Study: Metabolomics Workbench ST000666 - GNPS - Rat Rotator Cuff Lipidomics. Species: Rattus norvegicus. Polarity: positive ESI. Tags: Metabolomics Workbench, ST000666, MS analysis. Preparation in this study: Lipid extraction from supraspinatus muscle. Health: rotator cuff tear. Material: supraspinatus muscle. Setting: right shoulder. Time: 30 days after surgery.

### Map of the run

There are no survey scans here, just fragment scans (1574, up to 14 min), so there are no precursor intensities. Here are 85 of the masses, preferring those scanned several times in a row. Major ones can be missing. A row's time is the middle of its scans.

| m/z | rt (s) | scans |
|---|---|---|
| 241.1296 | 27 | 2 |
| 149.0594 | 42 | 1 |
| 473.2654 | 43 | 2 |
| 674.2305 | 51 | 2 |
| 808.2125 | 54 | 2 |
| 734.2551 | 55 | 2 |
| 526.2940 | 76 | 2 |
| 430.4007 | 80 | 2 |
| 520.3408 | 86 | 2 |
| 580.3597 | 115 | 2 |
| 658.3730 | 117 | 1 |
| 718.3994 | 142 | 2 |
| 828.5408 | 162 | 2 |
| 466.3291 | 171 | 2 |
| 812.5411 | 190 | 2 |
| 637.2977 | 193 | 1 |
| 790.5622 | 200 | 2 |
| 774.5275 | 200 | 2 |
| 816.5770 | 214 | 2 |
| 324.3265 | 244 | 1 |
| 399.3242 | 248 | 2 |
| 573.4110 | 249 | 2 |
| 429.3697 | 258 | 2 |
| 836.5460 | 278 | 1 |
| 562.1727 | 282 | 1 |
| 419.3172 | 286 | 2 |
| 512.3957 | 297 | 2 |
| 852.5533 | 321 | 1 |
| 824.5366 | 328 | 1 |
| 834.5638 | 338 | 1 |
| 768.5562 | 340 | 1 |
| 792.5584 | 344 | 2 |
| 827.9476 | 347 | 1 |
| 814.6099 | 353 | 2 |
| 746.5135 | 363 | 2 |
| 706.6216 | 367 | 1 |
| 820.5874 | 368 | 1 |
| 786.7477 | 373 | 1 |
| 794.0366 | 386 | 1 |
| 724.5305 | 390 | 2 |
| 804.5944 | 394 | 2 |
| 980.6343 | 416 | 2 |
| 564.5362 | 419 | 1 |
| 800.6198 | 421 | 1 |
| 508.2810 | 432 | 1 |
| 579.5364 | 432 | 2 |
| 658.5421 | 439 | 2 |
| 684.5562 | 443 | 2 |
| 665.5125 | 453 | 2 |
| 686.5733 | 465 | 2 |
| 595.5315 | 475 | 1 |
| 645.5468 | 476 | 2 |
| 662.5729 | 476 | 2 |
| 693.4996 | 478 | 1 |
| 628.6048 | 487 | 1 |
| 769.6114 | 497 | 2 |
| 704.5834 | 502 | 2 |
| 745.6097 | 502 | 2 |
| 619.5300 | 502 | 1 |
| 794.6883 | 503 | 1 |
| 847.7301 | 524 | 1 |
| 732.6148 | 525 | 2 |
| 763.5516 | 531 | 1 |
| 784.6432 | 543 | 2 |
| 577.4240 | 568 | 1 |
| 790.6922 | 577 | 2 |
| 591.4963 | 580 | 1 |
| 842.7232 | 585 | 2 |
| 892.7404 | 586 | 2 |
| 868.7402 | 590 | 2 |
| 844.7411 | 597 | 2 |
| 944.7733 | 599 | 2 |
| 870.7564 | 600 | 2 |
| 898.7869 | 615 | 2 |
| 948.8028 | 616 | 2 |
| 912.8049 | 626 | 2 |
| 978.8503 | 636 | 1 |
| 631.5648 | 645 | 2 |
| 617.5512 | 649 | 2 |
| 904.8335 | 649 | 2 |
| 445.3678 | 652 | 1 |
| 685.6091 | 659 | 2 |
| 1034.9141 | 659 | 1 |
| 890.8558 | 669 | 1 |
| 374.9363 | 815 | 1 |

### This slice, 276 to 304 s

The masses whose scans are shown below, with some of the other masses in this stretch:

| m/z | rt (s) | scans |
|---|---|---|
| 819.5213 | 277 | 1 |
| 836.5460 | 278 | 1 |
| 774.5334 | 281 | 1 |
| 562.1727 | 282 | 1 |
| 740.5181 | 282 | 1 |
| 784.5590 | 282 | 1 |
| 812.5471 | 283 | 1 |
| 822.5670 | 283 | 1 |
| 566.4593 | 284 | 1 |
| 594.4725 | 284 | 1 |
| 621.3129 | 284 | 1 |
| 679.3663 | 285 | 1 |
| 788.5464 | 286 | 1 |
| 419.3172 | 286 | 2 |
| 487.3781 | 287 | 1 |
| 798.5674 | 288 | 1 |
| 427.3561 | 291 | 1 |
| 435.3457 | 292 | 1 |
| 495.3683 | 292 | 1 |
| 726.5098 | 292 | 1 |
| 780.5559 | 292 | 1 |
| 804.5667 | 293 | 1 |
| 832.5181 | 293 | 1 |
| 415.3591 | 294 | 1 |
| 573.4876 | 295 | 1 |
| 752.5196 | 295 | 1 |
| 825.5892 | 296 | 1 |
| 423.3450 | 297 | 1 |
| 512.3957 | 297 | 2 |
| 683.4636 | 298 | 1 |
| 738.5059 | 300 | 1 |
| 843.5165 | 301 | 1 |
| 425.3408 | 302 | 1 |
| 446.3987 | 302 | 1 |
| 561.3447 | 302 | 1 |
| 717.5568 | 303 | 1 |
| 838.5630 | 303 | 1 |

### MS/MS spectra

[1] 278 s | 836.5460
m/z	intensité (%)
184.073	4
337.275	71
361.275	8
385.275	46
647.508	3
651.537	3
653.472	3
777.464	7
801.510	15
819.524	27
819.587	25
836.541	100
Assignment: Likely formula C46H75O10P ([M+NH4]+, ion C46H79NO10P+). (p = 0.96). Class: Glycerophospholipids.
Assigned peaks: 337.275 = C21H37O3+ | 361.275 = C23H37O3+ | 385.275 = C25H37O3+ | 653.472 = C41H66O4P+ | 801.510 = C46H74O9P+ (loss of H2O + NH3) | 836.541 = precursor

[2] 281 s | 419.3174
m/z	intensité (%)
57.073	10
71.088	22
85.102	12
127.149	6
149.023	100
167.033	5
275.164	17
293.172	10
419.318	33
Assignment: Tentative composition C26H43O4+. A better scan would help confirm this. (p = 0.87).
Assigned peaks: 85.102 = C6H13+ | 127.149 = C9H19+ | 149.023 = C8H5O3+ | 275.164 = C17H23O3+ | 419.318 = precursor
Ranked candidates for C26H42O4 [M+H]+: 23% Diisononyl phthalate, CC(C)CCCCCCOC(=O)c1ccccc1C(=O)OCCCCCCC(C)C | 4% bis(3,4,4-trimethylhexyl) benzene-1,2-dicarboxylate, CCC(C)(C)C(C)CCOC(=O)c1ccccc1C(=O)OCCC(C)C(C)(C)CC | 3% bis(4,5-dimethylheptyl) benzene-1,2-dicarboxylate, CCC(C)C(C)CCCOC(=O)c1ccccc1C(=O)OCCCC(C)C(C)CC | 70% something else

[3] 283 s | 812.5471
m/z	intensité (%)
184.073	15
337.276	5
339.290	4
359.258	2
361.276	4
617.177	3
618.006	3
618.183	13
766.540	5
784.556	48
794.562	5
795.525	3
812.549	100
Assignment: Tentative composition C44H79NO10P+.

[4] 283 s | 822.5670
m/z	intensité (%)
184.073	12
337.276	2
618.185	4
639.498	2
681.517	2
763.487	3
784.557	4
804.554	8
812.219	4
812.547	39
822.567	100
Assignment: Tentative composition C46H81NO9P+.

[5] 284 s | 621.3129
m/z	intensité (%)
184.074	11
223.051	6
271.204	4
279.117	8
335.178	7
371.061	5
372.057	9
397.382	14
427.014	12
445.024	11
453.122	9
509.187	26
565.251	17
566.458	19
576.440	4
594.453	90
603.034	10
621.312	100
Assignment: The ion is C33H51O7P2+. A better scan would help confirm this.

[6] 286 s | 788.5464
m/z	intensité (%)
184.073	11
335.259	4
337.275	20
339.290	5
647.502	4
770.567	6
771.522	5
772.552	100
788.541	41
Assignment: The ion is C42H79NO10P+. A better scan would help confirm this.

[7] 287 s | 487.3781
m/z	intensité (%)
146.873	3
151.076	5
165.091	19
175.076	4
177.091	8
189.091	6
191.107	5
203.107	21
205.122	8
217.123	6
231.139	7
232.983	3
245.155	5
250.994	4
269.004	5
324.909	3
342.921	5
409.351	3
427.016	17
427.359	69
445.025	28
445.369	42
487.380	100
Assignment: Tentative composition C31H51O4+. (p = 0.88). Class: Prenol lipids.
Assigned peaks: 151.076 = C9H11O2+ | 165.091 = C10H13O2+ | 175.076 = C11H11O2+ | 177.091 = C11H13O2+ | 189.091 = C12H13O2+ | 191.107 = C12H15O2+ | 203.107 = C13H15O2+ | 205.122 = C13H17O2+ | 217.123 = C14H17O2+ | 231.139 = C15H19O2+ | 245.155 = C16H21O2+ | 427.359 = C29H47O2+ (loss of C2H4O2) | 445.369 = C29H49O3+ (loss of C2H2O) | 487.380 = precursor

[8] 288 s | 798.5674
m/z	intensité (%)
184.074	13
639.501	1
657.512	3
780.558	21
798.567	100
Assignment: A weak lead: PC 36:4;O, C44H80NO9P, [M+H]+. A better scan would help confirm this. (p = 0.52).
Assigned peaks: 639.501 = C41H67O5+ | 657.512 = C41H69O6+ | 780.558 = C44H79NO8P+ (loss of H2O) | 798.567 = precursor

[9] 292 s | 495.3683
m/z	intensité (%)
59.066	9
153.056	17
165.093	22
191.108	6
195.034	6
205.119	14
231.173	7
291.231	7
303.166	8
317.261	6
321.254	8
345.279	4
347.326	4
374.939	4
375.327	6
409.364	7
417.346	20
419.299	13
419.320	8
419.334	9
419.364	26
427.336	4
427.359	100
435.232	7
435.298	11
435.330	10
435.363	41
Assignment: Tentative composition C29H51O6+. Another ion of the same compound would help confirm this.

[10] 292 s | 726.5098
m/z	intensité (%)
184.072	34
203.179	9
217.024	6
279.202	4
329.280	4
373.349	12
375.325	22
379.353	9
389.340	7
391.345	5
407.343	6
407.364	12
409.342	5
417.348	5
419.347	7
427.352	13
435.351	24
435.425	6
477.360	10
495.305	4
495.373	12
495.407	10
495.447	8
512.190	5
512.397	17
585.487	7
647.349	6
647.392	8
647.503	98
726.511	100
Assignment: The ion is C40H73NO8P+. A better scan would help confirm this.

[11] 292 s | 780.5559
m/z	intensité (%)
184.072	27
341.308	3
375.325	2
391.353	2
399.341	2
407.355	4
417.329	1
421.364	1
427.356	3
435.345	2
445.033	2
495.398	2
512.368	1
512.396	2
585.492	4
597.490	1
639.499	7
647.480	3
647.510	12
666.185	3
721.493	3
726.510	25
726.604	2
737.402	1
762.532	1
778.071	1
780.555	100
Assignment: Comes out with scan 8, and the two masses fit one molecule, C44H80NO9P, as [M+H]+ there and [M+H-H2O]+ here. From this scan alone: [M+H]+ of PC 36:5, C44H78NO8P (rule-based lipid annotation).
Assigned peaks: 341.308 = C24H39N+• | 375.325 = C25H43O2+ | 427.356 = C29H47O2+ | 435.345 = C27H47O4+ | 495.398 = C30H56O3P+ | 597.490 = C39H65O4+ | 647.480 = C39H68O5P+ | 726.510 = C40H73NO8P+ (loss of C4H6) | 780.555 = precursor

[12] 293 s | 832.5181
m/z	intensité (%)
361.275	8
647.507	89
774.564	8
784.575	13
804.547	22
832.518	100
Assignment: Lipid: PS 40:8 (C46H74NO10P, [M+H]+).
Assigned peaks: 361.275 = C23H37O3+ | 832.518 = precursor

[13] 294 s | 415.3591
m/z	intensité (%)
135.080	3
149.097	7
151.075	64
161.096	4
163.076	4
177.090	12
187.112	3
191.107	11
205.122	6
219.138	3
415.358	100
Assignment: The ion is C28H47O2+.

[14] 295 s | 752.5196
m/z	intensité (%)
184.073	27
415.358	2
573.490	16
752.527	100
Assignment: [M+H]+ of PC 34:5, C42H74NO8P (rule-based lipid annotation).
Assigned peaks: 415.358 = C28H47O2+ | 573.490 = C37H65O4+ | 752.527 = precursor

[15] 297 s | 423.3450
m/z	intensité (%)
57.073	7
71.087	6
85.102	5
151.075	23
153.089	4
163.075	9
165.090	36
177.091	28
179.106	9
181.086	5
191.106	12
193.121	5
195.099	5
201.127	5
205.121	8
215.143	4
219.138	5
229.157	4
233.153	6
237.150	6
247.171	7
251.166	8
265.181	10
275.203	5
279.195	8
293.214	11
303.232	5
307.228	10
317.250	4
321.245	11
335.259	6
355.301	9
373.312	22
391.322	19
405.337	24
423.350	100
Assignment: Tentative composition C26H47O4+. (p = 0.69).
Assigned peaks: 85.102 = C6H13+ | 151.075 = C9H11O2+ | 163.075 = C10H11O2+ | 165.090 = C10H13O2+ | 177.091 = C11H13O2+ | 179.106 = C11H15O2+ | 181.086 = C10H13O3+ | 191.106 = C12H15O2+ | 215.143 = C15H19O+ | 219.138 = C14H19O2+ | 237.150 = C14H21O3+ | 251.166 = C15H23O3+ | 265.181 = C16H25O3+ | 279.195 = C17H27O3+ | 307.228 = C19H31O3+ | 335.259 = C21H35O3+ (loss of C5H12O) | 355.301 = C25H39O+ | 373.312 = C25H41O2+ | 391.322 = C25H43O3+ (loss of CH4O) | 405.337 = C26H45O3+ (loss of H2O) | 423.350 = precursor

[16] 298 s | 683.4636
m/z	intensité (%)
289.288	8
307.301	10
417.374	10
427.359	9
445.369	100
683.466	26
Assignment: Formula candidates: C40H63N2O7+ 0.13.

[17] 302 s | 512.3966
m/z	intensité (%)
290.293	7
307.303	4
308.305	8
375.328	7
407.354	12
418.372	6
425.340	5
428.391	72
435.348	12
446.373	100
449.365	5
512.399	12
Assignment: The ion is C29H54NO6+. A better scan would help confirm this.

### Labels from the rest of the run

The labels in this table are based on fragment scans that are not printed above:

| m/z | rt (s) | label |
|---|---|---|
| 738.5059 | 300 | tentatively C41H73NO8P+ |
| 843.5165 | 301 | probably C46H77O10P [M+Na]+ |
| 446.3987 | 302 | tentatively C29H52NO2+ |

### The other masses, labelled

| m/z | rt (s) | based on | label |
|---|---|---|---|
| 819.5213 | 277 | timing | probably [M+H]+ of the molecule that gives 836.5460 (C46H75O10P) |
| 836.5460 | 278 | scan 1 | probably C46H75O10P [M+NH4]+ |
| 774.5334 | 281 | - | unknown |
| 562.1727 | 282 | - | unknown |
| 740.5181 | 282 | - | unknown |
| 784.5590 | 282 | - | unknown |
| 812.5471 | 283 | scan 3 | tentatively C44H79NO10P+ |
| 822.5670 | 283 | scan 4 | tentatively C46H81NO9P+ |
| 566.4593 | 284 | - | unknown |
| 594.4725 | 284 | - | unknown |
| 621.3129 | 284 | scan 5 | probably C33H51O7P2+ |
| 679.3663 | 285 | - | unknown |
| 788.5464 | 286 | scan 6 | probably C42H79NO10P+ |
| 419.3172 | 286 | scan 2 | tentatively C26H43O4+ |
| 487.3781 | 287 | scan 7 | tentatively C31H51O4+ |
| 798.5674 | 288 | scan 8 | tentatively PC 36:4;O, C44H80NO9P [M+H]+ |
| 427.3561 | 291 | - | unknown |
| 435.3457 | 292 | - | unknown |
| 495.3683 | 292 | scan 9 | tentatively C29H51O6+ |
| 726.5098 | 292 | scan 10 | probably C40H73NO8P+ |
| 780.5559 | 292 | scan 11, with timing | PC 36:5, C44H78NO8P [M+H]+, though it may just be [M+H-H2O]+ of the molecule that gives 798.5674 (tentatively PC 36:4;O) |
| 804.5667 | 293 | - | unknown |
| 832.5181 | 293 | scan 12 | PS 40:8, C46H74NO10P [M+H]+ |
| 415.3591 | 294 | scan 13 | probably C28H47O2+ |
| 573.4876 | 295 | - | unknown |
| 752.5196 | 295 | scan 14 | PC 34:5, C42H74NO8P [M+H]+ |
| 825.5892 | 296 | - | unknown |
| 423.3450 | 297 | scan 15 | tentatively C26H47O4+ |
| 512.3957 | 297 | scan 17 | probably C29H54NO6+ |
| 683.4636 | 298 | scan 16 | unknown |
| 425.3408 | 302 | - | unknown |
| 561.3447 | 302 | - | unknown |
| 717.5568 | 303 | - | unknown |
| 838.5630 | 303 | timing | probably [M+NH4]+ of the molecule that gives 843.5165 (C46H77O10P) |

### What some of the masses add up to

- At 278 s, 2 masses probably come from one molecule, C46H75O10P: 836.5460 [M+NH4]+ and 819.5213 [M+H]+.
- At 301 s, 2 masses probably come from one molecule, C46H77O10P: 843.5165 [M+Na]+ and 838.5630 [M+NH4]+.